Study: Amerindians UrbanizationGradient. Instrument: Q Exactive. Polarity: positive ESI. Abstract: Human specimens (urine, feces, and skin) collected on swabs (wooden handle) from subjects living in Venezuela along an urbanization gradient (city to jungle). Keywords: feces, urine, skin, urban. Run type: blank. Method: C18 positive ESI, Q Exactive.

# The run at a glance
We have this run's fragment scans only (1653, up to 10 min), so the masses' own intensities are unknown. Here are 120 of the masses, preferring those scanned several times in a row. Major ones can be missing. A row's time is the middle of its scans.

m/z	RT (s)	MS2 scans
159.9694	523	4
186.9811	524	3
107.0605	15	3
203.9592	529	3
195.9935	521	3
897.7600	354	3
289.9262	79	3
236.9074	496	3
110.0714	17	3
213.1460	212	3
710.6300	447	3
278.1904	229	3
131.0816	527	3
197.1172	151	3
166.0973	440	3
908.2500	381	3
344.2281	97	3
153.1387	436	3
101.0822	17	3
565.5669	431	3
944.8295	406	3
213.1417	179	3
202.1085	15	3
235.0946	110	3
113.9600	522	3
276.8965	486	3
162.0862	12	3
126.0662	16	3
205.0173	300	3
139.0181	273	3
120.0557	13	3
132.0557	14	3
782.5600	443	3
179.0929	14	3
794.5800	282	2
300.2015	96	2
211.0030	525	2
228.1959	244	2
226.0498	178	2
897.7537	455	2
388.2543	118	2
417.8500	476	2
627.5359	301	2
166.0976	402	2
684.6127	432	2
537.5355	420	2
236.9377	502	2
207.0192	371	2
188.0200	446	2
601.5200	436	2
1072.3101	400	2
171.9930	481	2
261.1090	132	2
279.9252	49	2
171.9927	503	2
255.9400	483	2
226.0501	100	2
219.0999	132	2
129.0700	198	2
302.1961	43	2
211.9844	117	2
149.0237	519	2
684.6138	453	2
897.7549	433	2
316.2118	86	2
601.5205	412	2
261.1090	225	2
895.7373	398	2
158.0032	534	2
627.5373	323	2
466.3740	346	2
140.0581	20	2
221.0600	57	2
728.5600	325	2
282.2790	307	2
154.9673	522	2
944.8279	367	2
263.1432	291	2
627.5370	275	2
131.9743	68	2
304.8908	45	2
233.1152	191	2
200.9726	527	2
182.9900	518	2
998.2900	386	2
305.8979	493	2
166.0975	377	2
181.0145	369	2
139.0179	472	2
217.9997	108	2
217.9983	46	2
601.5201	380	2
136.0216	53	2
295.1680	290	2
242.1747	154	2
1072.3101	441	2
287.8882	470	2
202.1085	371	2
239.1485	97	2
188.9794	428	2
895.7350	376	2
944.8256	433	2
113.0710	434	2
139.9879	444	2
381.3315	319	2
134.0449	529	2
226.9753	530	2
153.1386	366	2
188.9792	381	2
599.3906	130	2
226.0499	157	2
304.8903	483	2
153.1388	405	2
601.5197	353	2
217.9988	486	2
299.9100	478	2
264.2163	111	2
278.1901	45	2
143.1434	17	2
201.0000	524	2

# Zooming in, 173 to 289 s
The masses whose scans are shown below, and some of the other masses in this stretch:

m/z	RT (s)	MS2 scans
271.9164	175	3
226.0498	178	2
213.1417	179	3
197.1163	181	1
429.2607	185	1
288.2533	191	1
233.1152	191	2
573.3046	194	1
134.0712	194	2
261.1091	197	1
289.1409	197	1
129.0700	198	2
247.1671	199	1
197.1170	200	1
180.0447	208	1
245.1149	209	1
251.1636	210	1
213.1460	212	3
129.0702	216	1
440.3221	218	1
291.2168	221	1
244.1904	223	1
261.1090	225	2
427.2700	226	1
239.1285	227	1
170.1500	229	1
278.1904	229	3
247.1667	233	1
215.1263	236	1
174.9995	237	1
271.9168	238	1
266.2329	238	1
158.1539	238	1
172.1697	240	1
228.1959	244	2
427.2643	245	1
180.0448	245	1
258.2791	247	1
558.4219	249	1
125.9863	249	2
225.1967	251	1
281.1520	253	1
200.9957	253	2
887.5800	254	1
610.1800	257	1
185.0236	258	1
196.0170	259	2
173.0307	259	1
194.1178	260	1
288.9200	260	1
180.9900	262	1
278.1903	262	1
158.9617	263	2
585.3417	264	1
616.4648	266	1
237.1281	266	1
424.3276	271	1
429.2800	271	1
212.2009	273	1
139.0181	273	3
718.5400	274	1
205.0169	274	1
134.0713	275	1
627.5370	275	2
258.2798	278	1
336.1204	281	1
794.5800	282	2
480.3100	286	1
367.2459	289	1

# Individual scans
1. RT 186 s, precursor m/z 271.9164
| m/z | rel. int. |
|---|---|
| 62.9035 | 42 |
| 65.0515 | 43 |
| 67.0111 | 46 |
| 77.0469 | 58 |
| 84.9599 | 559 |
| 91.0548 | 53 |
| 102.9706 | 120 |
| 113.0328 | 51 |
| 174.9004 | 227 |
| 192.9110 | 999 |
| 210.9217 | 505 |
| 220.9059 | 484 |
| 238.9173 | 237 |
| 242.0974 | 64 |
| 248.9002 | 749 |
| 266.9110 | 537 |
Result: Likely inorganic or metal-containing ion.

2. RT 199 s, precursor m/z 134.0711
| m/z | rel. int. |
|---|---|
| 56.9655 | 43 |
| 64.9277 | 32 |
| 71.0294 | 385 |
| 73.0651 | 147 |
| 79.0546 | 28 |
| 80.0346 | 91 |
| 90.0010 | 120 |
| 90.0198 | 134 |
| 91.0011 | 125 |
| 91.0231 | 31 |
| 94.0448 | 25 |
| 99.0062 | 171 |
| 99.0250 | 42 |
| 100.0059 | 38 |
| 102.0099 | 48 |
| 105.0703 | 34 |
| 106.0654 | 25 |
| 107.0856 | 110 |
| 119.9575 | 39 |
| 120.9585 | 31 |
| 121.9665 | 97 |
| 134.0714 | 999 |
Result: C7H8N3+; most likely C7H7N3 as [M+H]+. No structure assigned.

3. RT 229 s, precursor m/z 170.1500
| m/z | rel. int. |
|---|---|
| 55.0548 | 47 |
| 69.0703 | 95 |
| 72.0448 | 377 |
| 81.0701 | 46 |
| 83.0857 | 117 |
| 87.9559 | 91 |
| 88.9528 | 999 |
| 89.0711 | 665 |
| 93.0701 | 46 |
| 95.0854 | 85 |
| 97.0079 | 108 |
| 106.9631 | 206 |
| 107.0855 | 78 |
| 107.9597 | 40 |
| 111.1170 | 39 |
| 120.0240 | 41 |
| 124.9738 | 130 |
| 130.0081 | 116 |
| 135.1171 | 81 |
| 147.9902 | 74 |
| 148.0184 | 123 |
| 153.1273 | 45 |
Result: No annotation.

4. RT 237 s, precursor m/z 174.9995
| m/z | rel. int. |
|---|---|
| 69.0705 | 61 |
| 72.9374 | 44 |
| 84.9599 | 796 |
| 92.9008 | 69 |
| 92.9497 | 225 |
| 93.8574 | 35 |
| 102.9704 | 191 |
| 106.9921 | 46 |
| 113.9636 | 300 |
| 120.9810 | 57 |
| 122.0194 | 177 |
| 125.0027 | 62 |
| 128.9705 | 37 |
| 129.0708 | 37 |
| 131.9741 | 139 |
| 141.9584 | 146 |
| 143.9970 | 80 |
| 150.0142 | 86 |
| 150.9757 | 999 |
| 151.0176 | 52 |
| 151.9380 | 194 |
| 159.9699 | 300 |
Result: Likely inorganic or metal-containing ion.

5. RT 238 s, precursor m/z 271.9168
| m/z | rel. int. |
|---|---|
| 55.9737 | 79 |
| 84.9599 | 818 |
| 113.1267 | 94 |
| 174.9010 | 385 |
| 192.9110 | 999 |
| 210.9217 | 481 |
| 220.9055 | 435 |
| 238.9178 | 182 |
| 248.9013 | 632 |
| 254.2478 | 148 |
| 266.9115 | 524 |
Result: Likely inorganic or metal-containing ion.

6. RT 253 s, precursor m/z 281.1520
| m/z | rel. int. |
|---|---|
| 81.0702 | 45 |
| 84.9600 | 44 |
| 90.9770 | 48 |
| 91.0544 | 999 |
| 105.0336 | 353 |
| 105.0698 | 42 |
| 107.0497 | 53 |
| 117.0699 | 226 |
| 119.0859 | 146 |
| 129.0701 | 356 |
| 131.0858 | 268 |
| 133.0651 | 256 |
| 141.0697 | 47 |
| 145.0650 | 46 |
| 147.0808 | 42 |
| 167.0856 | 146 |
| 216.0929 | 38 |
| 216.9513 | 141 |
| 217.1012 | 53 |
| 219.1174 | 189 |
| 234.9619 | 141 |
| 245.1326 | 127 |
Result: C19H21O2+; most likely C19H20O2 as [M+H]+. No structure assigned.
Annotated peaks: 81.0702 = C6H9+; 91.0544 = C7H7+; 105.0336 = C7H5O+; 105.0698 = C8H9+; 107.0497 = C7H7O+; 117.0699 = C9H9+; 119.0859 = C9H11+; 129.0701 = C10H9+; 131.0858 = C10H11+; 133.0651 = C9H9O+; 141.0697 = C11H9+; 145.0650 = C10H9O+; 147.0808 = C10H11O+; 167.0856 = C13H11+; 217.1012 = C17H13+; 219.1174 = C17H15+; 245.1326 = C19H17+

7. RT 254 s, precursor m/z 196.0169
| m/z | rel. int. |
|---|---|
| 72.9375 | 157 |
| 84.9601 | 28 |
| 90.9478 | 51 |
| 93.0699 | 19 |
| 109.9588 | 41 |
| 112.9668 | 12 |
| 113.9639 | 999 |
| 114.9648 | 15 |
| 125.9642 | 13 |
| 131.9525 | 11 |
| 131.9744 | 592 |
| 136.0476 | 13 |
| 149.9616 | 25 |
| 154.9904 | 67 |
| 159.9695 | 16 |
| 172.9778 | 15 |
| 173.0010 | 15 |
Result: Likely inorganic or metal-containing ion.

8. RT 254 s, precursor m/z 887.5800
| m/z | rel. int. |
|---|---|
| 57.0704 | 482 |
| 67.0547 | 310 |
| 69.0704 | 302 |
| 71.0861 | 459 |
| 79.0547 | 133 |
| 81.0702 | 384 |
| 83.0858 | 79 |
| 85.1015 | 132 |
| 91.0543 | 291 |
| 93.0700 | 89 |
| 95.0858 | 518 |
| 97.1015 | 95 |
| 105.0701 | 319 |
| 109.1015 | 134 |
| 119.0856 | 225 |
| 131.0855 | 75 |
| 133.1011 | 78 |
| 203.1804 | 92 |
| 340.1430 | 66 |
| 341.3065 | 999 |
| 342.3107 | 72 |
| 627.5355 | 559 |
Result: Fragments with one fitting formula: 133.1011 C10H13+, 131.0855 C10H11+, 119.0856 C9H11+, 109.1015 C8H13+, 105.0701 C8H9+, 97.1015 C7H13+, 95.0858 C7H11+, 93.0700 C7H9+, 91.0543 C7H7+, 85.1015 C6H13+, 83.0858 C6H11+, 81.0702 C6H9+, 79.0547 C6H7+, 71.0861 C5H11+, 69.0704 C5H9+, 67.0547 C5H7+, 57.0704 C4H9+. Commonly read as 91.0543 (benzyl or tropylium), though other structures fit.

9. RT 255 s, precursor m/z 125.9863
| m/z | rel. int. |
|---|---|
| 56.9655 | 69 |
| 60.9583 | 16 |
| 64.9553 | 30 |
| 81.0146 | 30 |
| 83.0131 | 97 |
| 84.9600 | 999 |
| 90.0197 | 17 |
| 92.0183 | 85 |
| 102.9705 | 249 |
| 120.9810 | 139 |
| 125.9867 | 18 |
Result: Reads as calcium adduct ion (CaC3H4NO2+).

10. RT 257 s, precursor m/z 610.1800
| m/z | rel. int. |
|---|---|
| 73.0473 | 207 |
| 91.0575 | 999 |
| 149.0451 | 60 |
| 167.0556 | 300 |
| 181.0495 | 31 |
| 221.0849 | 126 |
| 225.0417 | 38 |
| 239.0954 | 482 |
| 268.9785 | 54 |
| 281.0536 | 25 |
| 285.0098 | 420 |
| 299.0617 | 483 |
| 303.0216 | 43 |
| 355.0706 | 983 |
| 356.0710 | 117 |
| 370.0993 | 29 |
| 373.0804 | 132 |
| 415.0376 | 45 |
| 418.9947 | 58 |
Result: Likely siloxane background ion.

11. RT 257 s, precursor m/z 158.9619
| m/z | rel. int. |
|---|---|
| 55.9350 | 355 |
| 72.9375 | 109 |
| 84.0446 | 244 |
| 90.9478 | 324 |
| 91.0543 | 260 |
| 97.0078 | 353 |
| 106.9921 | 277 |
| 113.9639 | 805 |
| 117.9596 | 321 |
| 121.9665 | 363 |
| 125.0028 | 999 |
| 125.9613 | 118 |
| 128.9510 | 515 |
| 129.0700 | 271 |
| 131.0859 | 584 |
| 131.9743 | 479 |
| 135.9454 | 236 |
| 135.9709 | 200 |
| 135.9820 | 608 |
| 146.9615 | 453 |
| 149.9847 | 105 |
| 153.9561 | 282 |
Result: Likely salt cluster ion.

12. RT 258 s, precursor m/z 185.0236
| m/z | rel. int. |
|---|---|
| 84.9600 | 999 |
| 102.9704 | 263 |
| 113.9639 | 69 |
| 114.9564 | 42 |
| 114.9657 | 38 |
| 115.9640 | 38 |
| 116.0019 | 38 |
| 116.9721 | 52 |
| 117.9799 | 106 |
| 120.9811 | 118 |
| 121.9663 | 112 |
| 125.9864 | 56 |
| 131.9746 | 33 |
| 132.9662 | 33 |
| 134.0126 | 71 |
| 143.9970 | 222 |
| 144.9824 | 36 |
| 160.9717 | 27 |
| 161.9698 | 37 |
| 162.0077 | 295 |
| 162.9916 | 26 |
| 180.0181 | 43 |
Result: Reads as calcium adduct ion (CaC5H9N2O3+).

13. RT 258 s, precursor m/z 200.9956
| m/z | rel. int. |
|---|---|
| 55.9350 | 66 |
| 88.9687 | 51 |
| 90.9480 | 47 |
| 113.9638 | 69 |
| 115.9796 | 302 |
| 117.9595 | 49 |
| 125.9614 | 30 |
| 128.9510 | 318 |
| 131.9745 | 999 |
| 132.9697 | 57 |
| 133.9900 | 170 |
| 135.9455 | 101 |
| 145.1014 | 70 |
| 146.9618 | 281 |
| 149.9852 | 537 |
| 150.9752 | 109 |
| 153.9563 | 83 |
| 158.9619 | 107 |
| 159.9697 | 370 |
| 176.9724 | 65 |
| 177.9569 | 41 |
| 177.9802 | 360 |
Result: Likely inorganic or metal-containing ion.

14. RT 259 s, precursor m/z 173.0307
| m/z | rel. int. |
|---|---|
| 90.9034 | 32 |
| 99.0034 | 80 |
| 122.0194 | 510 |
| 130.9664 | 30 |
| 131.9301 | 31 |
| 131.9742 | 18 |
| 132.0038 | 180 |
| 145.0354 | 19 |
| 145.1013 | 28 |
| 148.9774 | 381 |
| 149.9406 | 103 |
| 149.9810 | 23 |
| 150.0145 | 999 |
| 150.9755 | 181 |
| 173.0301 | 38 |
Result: Likely inorganic or metal-containing ion.

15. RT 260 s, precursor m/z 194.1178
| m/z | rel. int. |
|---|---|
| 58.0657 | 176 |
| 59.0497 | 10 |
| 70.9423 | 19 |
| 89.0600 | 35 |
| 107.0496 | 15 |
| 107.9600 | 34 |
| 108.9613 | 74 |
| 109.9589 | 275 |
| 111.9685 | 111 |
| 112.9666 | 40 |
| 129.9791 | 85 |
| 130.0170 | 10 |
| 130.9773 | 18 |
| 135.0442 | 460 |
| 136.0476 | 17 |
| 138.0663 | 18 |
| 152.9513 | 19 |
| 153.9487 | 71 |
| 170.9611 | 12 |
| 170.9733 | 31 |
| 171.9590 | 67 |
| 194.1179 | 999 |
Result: C11H16NO2+; most likely C11H15NO2 as [M+H]+. No structure assigned.

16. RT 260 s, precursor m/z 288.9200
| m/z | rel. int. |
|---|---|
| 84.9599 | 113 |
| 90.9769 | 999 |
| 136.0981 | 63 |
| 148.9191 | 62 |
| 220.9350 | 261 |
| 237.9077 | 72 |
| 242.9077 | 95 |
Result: Likely inorganic or metal-containing ion.

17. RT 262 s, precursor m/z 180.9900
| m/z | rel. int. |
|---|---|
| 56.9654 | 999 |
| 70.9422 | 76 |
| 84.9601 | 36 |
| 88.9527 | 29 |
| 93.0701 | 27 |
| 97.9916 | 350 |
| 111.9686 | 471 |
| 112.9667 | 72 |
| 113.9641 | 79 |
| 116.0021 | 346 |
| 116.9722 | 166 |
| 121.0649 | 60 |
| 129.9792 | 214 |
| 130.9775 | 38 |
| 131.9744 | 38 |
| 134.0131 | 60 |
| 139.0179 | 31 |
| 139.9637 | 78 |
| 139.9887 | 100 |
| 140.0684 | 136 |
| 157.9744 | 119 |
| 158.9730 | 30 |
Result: Likely inorganic or metal-containing ion.

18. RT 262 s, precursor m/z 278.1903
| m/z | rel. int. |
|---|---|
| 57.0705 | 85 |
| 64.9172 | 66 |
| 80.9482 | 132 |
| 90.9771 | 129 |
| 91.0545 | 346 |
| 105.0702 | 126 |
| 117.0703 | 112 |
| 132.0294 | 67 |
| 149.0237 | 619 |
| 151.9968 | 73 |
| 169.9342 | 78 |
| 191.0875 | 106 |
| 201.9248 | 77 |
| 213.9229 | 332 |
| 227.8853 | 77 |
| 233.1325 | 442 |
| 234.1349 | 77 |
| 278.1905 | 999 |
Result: The ion is C20H24N+.

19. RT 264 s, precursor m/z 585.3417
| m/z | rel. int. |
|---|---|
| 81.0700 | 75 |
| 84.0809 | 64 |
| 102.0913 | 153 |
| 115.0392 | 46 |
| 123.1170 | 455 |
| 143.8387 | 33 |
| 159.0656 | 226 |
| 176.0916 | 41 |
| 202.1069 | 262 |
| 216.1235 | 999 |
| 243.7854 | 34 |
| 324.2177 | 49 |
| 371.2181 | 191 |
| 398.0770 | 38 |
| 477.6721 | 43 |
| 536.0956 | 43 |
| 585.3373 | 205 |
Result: Tentative composition C29H49N2O10+.
Annotated peaks: 81.0700 = C6H9+; 84.0809 = C5H10N+; 102.0913 = C5H12NO+; 115.0392 = C5H7O3+; 123.1170 = C9H15+; 159.0656 = C7H11O4+; 176.0916 = C7H14NO4+; 202.1069 = C9H16NO4+; 216.1235 = C10H18NO4+; 324.2177 = C18H30NO4+; 371.2181 = C18H31N2O6+; 585.3373 = precursor

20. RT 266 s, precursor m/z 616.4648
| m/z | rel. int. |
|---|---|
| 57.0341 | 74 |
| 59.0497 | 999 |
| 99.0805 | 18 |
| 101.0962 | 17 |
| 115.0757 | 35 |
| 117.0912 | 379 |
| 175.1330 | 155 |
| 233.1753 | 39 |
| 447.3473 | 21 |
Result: Likely PPG (10), CC(O)COC(C)COC(C)COC(C)COC(C)COC(C)COC(C)COC(C)COC(C)COC(C)CO (C30H62O11, [M+NH4]+).
Annotated peaks: 57.0341 = C3H5O+; 59.0497 = C3H7O+; 117.0912 = C6H13O2+; 175.1330 = C9H19O3+
Chance of each structure for C30H62O11 [M+NH4]+: PPG (10), CC(O)COC(C)COC(C)COC(C)COC(C)COC(C)COC(C)COC(C)COC(C)COC(C)CO (81%); CC(O)COC(C)COC(C)COC(C)COC(C)COCC(C)OCC(C)OCC(C)OCC(C)OCC(C)O (6%); none of these (13%)

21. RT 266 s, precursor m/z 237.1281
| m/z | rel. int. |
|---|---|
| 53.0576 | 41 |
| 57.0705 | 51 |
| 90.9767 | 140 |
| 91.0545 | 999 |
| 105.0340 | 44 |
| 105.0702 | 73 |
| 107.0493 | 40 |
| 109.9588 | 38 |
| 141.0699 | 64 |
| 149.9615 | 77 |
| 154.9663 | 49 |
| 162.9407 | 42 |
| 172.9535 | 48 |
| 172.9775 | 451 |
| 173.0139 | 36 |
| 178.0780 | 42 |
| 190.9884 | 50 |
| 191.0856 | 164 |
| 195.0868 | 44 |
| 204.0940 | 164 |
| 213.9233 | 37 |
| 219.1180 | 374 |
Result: C17H17O+; most likely C17H16O as [M+H]+. No structure assigned.
Annotated peaks: 57.0705 = C4H9+; 91.0545 = C7H7+; 105.0340 = C7H5O+; 105.0702 = C8H9+; 141.0699 = C11H9+; 191.0856 = C15H11+; 204.0940 = C16H12+•; 219.1180 = C17H15+
Chance of each structure for C17H16O [M+H]+: OCC1CC2c3ccccc3C1c1ccccc12 (34%); OC1CCC2c3ccccc3C1c1ccccc12 (7%); OC1CC2c3ccccc3C(C1)c1ccccc12 (7%); CC(O)C1c2ccccc2C=Cc2ccccc21 (5%); CC(O)C12CC(c3ccccc31)c1ccccc12 (4%); none of these (43%)

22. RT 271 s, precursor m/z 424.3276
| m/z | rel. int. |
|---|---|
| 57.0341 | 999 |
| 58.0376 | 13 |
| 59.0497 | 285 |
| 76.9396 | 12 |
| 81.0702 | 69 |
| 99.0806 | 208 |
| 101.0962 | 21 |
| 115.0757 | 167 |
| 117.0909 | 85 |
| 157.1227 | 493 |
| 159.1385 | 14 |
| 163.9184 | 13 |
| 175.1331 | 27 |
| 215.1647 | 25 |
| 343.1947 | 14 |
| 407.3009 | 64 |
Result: Tentatively C=CCOCC(C)OCC(C)OCC(C)OCC(C)OCC(C)OCC(C)O (C21H42O7, [M+NH4]+).
Annotated peaks: 57.0341 = C3H5O+; 59.0497 = C3H7O+; 81.0702 = C6H9+; 99.0806 = C6H11O+; 115.0757 = C6H11O2+; 117.0909 = C6H13O2+; 157.1227 = C9H17O2+; 407.3009 = C21H43O7+
Chance of each structure for C21H42O7 [M+NH4]+: C=CCOCC(C)OCC(C)OCC(C)OCC(C)OCC(C)OCC(C)O (61%); C=CCOC(C)COC(C)COC(C)COC(C)COC(C)COC(C)CO (in silico) (3%); none of these (36%)

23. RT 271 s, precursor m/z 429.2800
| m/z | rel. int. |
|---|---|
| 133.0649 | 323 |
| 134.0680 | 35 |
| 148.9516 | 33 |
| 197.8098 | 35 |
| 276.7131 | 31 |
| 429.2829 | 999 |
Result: Elutes with scan 22, and together they fit one molecule, C21H42O7, as [M+NH4]+ there and [M+Na]+ here. Tentatively C=CCOCC(C)OCC(C)OCC(C)OCC(C)OCC(C)OCC(C)O (C21H42O7, [M+Na]+). Class: Organooxygen compounds. Another ion of the same compound would help confirm this.
Annotated peaks: 133.0649 = C9H9O+; 429.2829 = precursor

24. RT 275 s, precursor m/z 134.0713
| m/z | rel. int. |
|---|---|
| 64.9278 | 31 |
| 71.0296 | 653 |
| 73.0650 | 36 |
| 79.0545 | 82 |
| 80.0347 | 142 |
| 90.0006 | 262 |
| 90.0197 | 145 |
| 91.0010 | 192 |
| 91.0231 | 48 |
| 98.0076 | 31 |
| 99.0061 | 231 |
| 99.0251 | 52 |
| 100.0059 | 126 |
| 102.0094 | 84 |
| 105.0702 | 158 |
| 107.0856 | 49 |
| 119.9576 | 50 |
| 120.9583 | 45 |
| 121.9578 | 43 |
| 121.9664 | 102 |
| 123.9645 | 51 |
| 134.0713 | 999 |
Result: C7H8N3+; most likely C7H7N3 as [M+H]+. No structure assigned. Some main peaks are unassigned, so the spectrum may be mixed.

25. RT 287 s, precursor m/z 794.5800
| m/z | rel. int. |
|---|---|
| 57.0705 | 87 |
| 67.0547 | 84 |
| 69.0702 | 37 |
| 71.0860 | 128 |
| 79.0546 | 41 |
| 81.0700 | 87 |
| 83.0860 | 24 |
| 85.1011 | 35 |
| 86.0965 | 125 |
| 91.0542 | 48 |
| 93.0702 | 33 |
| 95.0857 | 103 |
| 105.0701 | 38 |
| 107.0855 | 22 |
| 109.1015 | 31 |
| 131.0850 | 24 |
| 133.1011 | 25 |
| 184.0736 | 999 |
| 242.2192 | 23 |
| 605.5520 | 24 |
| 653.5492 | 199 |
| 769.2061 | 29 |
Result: A weak lead: SM 39:7;O3, C44H77N2O7P, [M+NH4]+.
Annotated peaks: 57.0705 = C4H9+; 67.0547 = C5H7+; 71.0860 = C5H11+; 79.0546 = C6H7+; 81.0700 = C6H9+; 86.0965 = C5H12N+; 91.0542 = C7H7+; 95.0857 = C7H11+; 184.0736 = C5H15NO4P+

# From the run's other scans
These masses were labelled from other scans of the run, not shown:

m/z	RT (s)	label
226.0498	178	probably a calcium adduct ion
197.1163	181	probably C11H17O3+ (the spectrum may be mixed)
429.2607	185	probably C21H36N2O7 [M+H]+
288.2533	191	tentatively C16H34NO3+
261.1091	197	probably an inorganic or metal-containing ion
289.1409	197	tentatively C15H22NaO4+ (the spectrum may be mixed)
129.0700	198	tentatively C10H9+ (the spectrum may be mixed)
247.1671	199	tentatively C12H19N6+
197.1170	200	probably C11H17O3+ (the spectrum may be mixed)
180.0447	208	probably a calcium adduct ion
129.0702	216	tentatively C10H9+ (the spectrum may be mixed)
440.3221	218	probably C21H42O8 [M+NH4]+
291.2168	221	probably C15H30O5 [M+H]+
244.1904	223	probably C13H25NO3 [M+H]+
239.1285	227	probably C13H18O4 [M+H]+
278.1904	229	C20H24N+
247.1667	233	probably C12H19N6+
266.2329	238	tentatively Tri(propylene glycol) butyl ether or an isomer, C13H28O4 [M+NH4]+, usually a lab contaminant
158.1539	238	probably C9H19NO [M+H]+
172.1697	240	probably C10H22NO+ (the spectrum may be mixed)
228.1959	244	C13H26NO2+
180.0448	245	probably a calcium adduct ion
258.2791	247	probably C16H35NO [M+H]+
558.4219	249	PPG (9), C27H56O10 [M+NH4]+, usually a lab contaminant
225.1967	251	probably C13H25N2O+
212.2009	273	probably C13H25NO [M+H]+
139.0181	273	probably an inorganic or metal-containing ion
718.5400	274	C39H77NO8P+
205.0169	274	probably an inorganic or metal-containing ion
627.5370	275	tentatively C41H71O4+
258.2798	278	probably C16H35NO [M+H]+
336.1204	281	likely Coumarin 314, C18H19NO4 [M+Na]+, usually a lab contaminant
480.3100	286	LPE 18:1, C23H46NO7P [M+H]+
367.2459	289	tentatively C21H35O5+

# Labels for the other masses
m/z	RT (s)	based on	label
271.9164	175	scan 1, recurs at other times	probably an inorganic or metal-containing ion (perhaps background, or a peak's tail)
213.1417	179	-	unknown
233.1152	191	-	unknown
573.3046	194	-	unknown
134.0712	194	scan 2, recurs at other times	probably C7H7N3 [M+H]+ (perhaps background, or a peak's tail)
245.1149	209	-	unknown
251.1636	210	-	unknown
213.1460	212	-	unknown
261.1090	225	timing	probably [M+Na]+ of the molecule that gives 239.1285 (C13H18O4)
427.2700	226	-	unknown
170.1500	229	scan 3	unknown
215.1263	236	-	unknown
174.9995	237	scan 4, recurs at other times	probably an inorganic or metal-containing ion (perhaps background, or a peak's tail)
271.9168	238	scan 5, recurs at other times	probably an inorganic or metal-containing ion (perhaps background, or a peak's tail)
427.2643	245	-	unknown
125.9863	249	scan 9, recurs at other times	probably a calcium adduct ion (perhaps background, or a peak's tail)
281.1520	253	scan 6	probably C19H20O2 [M+H]+
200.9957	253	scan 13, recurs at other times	probably an inorganic or metal-containing ion (perhaps background, or a peak's tail)
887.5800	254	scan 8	unknown
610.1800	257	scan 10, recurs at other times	probably a siloxane background ion (perhaps background, or a peak's tail)
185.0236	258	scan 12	probably a calcium adduct ion
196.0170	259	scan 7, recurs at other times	probably an inorganic or metal-containing ion (perhaps background, or a peak's tail)
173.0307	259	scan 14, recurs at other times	probably an inorganic or metal-containing ion (perhaps background, or a peak's tail)
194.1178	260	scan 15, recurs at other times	probably C11H15NO2 [M+H]+ (perhaps background, or a peak's tail)
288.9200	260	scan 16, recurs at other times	probably an inorganic or metal-containing ion (perhaps background, or a peak's tail)
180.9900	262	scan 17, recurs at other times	probably an inorganic or metal-containing ion (perhaps background, or a peak's tail)
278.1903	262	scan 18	probably C20H24N+
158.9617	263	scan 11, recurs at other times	probably a salt cluster ion (perhaps background, or a peak's tail)
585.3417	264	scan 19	tentatively C29H49N2O10+
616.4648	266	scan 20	likely PPG (10), C30H62O11 [M+NH4]+, usually a lab contaminant
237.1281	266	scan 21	probably C17H16O [M+H]+
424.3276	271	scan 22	tentatively C=CCOCC(C)OCC(C)OCC(C)OCC(C)OCC(C)OCC(C)O, C21H42O7 [M+NH4]+, usually a lab contaminant
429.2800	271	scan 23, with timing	probably [M+Na]+ of the molecule that gives 424.3276 (tentatively C=CCOCC(C)OCC(C)OCC(C)OCC(C)OCC(C)OCC(C)O), usually a lab contaminant
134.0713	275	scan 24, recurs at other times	probably C7H7N3 [M+H]+ (the spectrum may be mixed) (perhaps background, or a peak's tail)
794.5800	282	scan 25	tentatively SM 39:7;O3, C44H77N2O7P [M+NH4]+

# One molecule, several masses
- At 227 s, 2 masses probably come from one molecule, C13H18O4: 239.1285 [M+H]+ and 261.1090 [M+Na]+.
- At 271 s, 2 masses probably come from one molecule, tentatively C=CCOCC(C)OCC(C)OCC(C)OCC(C)OCC(C)OCC(C)O (C21H42O7), usually a lab contaminant: 424.3276 [M+NH4]+ and 429.2800 [M+Na]+.